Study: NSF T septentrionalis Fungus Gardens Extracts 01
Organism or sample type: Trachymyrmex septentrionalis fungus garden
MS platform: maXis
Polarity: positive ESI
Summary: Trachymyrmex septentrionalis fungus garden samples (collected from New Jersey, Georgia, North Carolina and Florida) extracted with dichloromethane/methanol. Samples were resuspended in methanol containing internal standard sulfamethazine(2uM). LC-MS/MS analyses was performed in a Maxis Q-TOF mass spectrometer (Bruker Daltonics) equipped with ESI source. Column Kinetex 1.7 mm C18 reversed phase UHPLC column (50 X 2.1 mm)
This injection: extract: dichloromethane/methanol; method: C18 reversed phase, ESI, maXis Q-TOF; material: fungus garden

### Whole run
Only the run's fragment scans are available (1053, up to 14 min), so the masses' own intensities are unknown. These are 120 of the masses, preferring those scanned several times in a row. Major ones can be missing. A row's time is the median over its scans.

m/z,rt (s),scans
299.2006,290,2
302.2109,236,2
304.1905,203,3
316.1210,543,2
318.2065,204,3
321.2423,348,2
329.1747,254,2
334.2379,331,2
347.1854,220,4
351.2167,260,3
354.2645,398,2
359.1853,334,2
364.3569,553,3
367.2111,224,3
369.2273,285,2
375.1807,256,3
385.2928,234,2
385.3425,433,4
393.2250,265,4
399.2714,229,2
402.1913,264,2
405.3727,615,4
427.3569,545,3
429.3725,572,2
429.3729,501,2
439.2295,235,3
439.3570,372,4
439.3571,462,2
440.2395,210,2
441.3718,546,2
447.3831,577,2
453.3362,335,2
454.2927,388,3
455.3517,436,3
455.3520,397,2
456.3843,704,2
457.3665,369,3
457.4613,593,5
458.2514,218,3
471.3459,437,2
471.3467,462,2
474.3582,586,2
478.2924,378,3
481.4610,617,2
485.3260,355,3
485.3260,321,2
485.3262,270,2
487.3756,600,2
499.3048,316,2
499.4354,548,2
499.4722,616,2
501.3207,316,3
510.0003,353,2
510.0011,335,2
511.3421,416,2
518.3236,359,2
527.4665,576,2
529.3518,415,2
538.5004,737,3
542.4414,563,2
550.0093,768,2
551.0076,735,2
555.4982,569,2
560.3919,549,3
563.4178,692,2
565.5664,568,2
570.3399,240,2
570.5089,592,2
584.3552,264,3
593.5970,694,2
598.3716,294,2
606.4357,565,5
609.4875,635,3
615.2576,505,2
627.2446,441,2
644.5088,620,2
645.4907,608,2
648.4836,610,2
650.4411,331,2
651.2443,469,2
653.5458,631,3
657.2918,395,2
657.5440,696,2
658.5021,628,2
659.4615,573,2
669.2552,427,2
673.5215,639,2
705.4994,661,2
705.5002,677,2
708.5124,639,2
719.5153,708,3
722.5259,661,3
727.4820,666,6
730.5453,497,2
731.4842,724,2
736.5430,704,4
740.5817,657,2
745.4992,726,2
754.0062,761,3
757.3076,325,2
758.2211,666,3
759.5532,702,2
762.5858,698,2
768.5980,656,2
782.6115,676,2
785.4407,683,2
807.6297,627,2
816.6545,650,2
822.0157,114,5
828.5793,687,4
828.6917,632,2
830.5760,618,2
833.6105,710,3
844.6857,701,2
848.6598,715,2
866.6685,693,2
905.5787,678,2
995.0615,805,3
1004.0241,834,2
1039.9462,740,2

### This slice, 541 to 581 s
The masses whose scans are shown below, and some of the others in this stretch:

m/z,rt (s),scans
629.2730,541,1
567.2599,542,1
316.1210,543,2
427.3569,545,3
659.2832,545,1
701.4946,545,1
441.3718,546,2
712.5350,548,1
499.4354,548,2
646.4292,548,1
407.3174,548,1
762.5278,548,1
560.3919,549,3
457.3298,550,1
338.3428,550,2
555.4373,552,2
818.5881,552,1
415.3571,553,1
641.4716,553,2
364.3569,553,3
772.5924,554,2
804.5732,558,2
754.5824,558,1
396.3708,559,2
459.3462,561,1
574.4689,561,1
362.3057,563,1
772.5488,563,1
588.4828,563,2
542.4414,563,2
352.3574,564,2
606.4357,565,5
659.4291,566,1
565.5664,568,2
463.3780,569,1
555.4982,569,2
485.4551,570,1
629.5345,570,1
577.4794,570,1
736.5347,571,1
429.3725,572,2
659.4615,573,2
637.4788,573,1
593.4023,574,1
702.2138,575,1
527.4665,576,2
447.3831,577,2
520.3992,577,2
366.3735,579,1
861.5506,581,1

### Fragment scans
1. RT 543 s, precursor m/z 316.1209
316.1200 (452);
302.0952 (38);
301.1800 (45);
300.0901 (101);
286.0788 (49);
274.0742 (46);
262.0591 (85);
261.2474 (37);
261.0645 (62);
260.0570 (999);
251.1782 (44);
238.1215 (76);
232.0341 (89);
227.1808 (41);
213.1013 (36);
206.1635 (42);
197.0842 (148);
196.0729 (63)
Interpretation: Likely Bumetrizole, Cc1cc(-n2nc3ccc(Cl)cc3n2)c(O)c(C(C)(C)C)c1 (C17H18ClN3O, [M+H]+). Class: Azoles.
Annotated peaks:
316.1200 = precursor
300.0901 = C16H15ClN3O+ (CH4 lost)
274.0742 = C14H13ClN3O+ (C3H6 lost)
260.0570 = C13H11ClN3O+ (C4H8 lost)
238.1215 = C16H16NO+ (CH3ClN2 lost)
197.0842 = C10H14ClN2+
Structure candidates for C17H18ClN3O [M+H]+, most likely first:
Bumetrizole, Cc1cc(-n2nc3ccc(Cl)cc3n2)c(O)c(C(C)(C)C)c1 0.82
not listed 0.18

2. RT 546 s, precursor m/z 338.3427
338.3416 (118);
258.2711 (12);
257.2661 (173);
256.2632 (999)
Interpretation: [M+H]+ of C22H43NO; probably N-cyclohexylhexadecanamide, CCCCCCCCCCCCCCCC(=O)NC1CCCCC1 or a near isomer. Class: Fatty Acyls.
Annotated peaks:
338.3416 = precursor
256.2632 = C16H34NO+ (C6H10 lost)

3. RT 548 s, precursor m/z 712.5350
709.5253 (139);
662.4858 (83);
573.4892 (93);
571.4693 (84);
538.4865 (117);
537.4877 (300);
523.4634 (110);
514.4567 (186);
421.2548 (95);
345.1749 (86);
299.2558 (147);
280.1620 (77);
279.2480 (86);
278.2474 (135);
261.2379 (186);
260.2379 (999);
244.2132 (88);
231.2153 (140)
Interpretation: A weak lead: HexCer 34:3;O3, C40H73NO9, [M+H]+. This scan alone may not settle the call.
Annotated peaks:
573.4892 = C37H65O4+
571.4693 = C37H63O4+
537.4877 = C34H65O4+
278.2474 = C18H32NO+
260.2379 = C18H30N+

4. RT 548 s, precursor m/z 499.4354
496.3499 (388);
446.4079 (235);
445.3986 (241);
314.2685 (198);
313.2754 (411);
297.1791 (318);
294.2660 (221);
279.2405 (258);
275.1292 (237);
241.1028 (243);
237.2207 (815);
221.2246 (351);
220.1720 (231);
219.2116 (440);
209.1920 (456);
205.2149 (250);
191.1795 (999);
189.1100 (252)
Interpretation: Tentative composition C30H59O5+.

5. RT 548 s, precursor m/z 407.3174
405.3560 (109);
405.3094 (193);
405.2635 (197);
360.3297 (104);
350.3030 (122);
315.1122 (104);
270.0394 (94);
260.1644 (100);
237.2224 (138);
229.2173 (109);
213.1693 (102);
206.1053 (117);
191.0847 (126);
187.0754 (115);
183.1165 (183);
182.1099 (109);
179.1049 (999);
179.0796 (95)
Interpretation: Tentative composition C25H43O4+. This scan alone may not settle the call. Much of the strong signal is not assigned to this ion.

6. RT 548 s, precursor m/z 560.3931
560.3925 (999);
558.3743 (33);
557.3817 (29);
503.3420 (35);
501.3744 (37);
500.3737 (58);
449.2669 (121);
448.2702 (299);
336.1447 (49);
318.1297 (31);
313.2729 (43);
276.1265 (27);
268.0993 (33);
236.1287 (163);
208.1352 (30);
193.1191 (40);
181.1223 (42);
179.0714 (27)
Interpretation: Tentative composition C31H55NNaO6+. This scan alone may not settle the call.

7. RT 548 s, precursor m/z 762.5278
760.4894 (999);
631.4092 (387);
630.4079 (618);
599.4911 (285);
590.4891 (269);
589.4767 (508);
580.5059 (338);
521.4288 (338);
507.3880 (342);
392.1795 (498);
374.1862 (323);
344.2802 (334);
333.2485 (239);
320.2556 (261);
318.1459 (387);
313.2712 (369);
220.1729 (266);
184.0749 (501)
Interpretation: Tentative composition C40H77NO10P+. Class: Glycerophospholipids.
Annotated peaks:
631.4092 = C37H60O6P+
599.4911 = C38H65NO4+•
590.4891 = C33H69NO5P+
589.4767 = C37H66O3P+
374.1862 = C21H29NO3P+
344.2802 = C19H38NO4+
318.1459 = C14H25NO5P+
184.0749 = C12H10NO+

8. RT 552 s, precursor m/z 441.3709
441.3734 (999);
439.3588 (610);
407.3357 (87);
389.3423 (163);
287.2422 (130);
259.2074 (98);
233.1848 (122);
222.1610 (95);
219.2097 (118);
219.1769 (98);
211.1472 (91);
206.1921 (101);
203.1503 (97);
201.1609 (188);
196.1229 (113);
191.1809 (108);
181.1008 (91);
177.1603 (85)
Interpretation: Tentative composition C30H49O2+.

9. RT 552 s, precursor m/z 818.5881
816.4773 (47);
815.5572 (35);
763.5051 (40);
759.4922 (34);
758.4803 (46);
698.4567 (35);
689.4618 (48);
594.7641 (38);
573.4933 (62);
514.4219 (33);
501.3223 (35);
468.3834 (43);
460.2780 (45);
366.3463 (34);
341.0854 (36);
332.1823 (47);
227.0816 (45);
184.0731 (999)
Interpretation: A weak lead: PC 36:2;O2, C44H84NO10P, [M+H]+.
Annotated peaks:
332.1823 = C12H31NO7P+
184.0731 = C5H15NO4P+

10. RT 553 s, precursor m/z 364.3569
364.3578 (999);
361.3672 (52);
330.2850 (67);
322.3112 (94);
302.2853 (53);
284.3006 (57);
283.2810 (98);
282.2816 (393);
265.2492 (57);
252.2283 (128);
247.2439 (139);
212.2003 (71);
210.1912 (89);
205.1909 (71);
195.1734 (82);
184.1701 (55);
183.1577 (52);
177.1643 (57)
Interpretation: Tentative composition C24H46NO+. This scan alone may not settle the call.

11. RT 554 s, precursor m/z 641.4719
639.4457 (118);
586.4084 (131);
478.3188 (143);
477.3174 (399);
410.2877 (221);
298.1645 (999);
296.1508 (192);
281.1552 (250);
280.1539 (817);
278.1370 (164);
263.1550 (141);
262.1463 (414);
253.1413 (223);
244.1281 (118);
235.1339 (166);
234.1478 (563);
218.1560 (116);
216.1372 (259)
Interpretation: Tentative composition C35H65N2O8+. This ion alone may not settle the call.
Annotated peaks:
477.3174 = C23H45N2O8+
298.1645 = C15H24NO5+
296.1508 = C18H20N2O2+•
280.1539 = C15H22NO4+
263.1550 = C18H19N2+
262.1463 = C18H18N2+•
234.1478 = C14H20NO2+
216.1372 = C14H18NO+

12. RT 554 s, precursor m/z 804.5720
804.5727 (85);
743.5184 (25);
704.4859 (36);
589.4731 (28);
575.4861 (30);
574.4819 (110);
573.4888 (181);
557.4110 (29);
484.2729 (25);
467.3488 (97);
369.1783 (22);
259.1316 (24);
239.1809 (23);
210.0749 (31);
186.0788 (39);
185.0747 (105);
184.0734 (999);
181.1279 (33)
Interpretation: A weak lead: PS 37:1, C43H82NO10P, [M+H]+. This scan alone may not settle the call.
Annotated peaks:
804.5727 = precursor
574.4819 = C36H64NO4+
573.4888 = C37H65O4+
467.3488 = C24H52O6P+
184.0734 = C5H15NO4P+

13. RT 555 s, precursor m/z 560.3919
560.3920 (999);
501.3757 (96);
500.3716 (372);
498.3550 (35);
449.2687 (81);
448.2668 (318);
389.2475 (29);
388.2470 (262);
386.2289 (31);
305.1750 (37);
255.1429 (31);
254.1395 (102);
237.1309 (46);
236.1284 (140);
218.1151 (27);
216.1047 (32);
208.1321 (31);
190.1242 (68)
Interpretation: Ion C31H55NNaO6+, likely [M+Na]+ of C31H55NO6; structure open.
Annotated peaks:
560.3920 = precursor
500.3716 = C29H51NNaO4+ (C2H4O2 lost)
448.2668 = C23H39NNaO6+
388.2470 = C21H35NNaO4+
386.2289 = C21H33NNaO4+
305.1750 = C18H25O4+
254.1395 = C13H20NO4+
236.1284 = C13H18NO3+
218.1151 = C11H17NNaO2+
208.1321 = C12H18NO2+

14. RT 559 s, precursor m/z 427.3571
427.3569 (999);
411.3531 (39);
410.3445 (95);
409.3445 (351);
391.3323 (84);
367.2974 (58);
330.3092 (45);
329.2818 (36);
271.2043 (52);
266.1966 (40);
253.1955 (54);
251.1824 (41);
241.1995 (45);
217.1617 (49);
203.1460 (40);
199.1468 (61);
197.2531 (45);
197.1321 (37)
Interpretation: Tentative composition C29H47O2+.

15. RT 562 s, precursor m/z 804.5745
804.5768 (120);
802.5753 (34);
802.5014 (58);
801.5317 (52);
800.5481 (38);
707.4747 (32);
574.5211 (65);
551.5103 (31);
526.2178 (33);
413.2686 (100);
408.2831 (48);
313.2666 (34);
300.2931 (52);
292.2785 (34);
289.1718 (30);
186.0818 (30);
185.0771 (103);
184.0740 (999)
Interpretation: Probably PS 37:1, C43H82NO10P, as [M+H]+.
Annotated peaks:
574.5211 = C37H68NO3+
413.2686 = C26H37O4+
184.0740 = C5H15NO4P+

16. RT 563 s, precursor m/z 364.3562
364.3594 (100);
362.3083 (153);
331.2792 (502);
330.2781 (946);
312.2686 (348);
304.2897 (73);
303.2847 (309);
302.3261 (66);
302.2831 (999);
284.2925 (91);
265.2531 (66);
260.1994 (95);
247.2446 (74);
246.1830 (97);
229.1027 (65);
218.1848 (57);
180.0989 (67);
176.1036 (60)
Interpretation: Tentative composition C24H46NO+. This scan alone may not settle the call. Much of the strong signal is not assigned to this ion.

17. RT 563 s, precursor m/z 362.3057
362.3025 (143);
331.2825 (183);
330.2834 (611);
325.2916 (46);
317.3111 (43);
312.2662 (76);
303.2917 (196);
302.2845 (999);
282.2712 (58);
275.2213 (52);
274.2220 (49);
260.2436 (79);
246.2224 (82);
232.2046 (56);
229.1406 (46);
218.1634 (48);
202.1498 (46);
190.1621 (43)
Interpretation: Tentative composition C23H40NO2+.
Annotated peaks:
362.3025 = precursor
303.2917 = C21H37N+•
302.2845 = C21H36N+ (C2H4O2 lost)
246.2224 = C17H28N+
232.2046 = C16H26N+

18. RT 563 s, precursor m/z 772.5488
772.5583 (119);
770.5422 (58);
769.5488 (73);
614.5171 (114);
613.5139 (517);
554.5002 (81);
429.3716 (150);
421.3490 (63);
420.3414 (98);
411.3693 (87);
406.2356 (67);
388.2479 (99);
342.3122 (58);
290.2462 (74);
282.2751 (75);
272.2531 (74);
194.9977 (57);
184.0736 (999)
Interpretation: Probably PC 34:3;O, C42H78NO9P, as [M+H]+.
Annotated peaks:
429.3716 = C29H49O2+
388.2479 = C23H34NO4+
290.2462 = C19H32NO+
184.0736 = C5H15NO4P+

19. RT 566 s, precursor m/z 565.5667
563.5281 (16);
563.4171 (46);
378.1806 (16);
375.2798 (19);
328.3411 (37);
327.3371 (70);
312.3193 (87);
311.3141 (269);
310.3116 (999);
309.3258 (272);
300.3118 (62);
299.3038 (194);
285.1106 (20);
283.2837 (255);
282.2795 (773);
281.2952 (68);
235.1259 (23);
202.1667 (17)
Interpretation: [M+H]+ of C36H72N2O2; probably N-[2-(hexadecanoylamino)ethyl]octadecanamide, CCCCCCCCCCCCCCCCCC(=O)NCCNC(=O)CCCCCCCCCCCCCCC or a near isomer.
Annotated peaks:
327.3371 = C20H43N2O+
310.3116 = C20H40NO+
309.3258 = C20H41N2+
282.2795 = C18H36NO+
281.2952 = C18H37N2+

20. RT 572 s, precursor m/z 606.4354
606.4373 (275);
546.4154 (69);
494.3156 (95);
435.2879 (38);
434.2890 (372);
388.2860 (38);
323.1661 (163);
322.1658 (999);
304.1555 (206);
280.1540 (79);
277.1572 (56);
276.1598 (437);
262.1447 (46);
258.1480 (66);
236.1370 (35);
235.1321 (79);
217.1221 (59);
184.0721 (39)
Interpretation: Formula candidates: C35H60NO7+, score 0.81. If C35H60NO7+: fragments: 546.4154 C33H56NO5+, 434.2890 C25H40NO5+, 322.1658 C17H24NO5+, 304.1555 C17H22NO4+, 280.1540 C15H22NO4+, 277.1572 C20H21O+, 276.1598 C16H22NO3+, 262.1447 C15H20NO3+, 258.1480 C16H20NO2+, 235.1321 C14H19O3+, 217.1221 C14H17O2+.

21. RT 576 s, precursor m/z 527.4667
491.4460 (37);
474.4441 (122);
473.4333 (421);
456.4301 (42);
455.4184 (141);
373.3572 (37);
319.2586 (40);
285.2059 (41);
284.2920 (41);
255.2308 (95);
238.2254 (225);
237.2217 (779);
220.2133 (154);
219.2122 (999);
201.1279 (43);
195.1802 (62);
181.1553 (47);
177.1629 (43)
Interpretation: Tentative composition C32H63O5+. This scan alone may not settle the call.

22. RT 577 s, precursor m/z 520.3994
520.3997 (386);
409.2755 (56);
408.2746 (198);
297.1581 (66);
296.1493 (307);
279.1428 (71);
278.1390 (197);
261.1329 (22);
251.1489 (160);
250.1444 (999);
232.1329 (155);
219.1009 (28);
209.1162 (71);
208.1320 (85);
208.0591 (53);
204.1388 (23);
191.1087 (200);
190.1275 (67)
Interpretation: Tentative composition C31H54NO5+. This scan alone may not settle the call.
Annotated peaks:
520.3997 = precursor
408.2746 = C23H38NO5+
296.1493 = C15H22NO5+
278.1390 = C15H20NO4+
250.1444 = C14H20NO3+
232.1329 = C14H18NO2+
209.1162 = C12H17O3+
208.1320 = C12H18NO2+

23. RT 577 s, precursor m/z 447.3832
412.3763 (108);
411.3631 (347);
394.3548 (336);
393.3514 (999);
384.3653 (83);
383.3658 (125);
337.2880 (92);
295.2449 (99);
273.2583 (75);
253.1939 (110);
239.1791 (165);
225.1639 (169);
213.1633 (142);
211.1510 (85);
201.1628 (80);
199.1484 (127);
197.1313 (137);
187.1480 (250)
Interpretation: Ion C29H51O3+, likely [M+H]+ of C29H50O3; structure open. Class: Steroids and steroid derivatives.
Annotated peaks:
411.3631 = C29H47O+ (2 H2O lost)
393.3514 = C29H45+ (3 H2O lost)
383.3658 = C28H47+ (CH2O2 + H2O lost)
273.2583 = C20H33+
239.1791 = C18H23+
225.1639 = C17H21+
213.1633 = C16H21+
201.1628 = C15H21+
199.1484 = C15H19+
187.1480 = C14H19+

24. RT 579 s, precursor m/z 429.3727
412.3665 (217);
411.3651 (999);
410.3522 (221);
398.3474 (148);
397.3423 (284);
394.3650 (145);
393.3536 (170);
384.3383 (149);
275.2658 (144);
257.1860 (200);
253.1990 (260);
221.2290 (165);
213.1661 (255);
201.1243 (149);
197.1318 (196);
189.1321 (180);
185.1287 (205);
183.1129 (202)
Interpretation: Tentative composition C29H49O2+.

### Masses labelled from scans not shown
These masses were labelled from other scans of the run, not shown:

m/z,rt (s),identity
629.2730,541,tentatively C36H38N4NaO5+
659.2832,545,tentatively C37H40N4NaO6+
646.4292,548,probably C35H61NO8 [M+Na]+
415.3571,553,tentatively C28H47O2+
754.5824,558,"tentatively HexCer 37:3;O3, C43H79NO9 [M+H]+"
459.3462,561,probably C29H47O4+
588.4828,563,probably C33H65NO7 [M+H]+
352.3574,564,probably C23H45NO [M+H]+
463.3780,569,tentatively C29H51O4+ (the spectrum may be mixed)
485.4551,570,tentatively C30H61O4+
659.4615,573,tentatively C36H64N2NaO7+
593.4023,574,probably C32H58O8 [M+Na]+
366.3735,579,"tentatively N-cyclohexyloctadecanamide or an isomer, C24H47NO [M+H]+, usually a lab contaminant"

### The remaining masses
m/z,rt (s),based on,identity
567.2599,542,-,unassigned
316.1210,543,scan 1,"likely Bumetrizole, C17H18ClN3O [M+H]+, usually a lab contaminant"
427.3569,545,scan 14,tentatively C29H47O2+
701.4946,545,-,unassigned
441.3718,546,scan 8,tentatively C30H49O2+
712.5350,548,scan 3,"tentatively HexCer 34:3;O3, C40H73NO9 [M+H]+"
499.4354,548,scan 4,tentatively C30H59O5+
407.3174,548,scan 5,tentatively C25H43O4+ (the spectrum may be mixed)
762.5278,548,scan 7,tentatively C40H77NO10P+
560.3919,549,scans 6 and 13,probably C31H55NO6 [M+Na]+
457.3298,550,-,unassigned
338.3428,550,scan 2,"likely N-cyclohexylhexadecanamide or an isomer, C22H43NO [M+H]+, usually a lab contaminant"
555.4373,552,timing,probably [M+NH4]+ of the molecule that gives 560.3919 (C31H55NO6)
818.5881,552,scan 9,"tentatively PC 36:2;O2, C44H84NO10P [M+H]+"
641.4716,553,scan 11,tentatively C35H65N2O8+
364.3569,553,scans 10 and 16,tentatively C24H46NO+
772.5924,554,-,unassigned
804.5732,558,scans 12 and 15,"likely PS 37:1, C43H82NO10P [M+H]+"
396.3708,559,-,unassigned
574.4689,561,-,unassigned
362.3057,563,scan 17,tentatively C23H40NO2+
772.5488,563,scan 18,"likely PC 34:3;O, C42H78NO9P [M+H]+"
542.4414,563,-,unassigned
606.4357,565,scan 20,unassigned
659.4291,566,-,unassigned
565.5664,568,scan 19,"likely N-[2-(hexadecanoylamino)ethyl]octadecanamide or an isomer, C36H72N2O2 [M+H]+, usually a lab contaminant"
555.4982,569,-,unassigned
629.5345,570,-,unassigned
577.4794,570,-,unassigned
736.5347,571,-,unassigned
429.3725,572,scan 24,tentatively C29H49O2+
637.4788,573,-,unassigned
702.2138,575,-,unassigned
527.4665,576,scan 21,tentatively C32H63O5+
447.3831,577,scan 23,probably C29H50O3 [M+H]+
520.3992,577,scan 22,tentatively C31H54NO5+
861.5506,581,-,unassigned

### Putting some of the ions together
- At 549 s, 2 masses probably come from one molecule, C31H55NO6: 560.3919 [M+Na]+ and 555.4373 [M+NH4]+.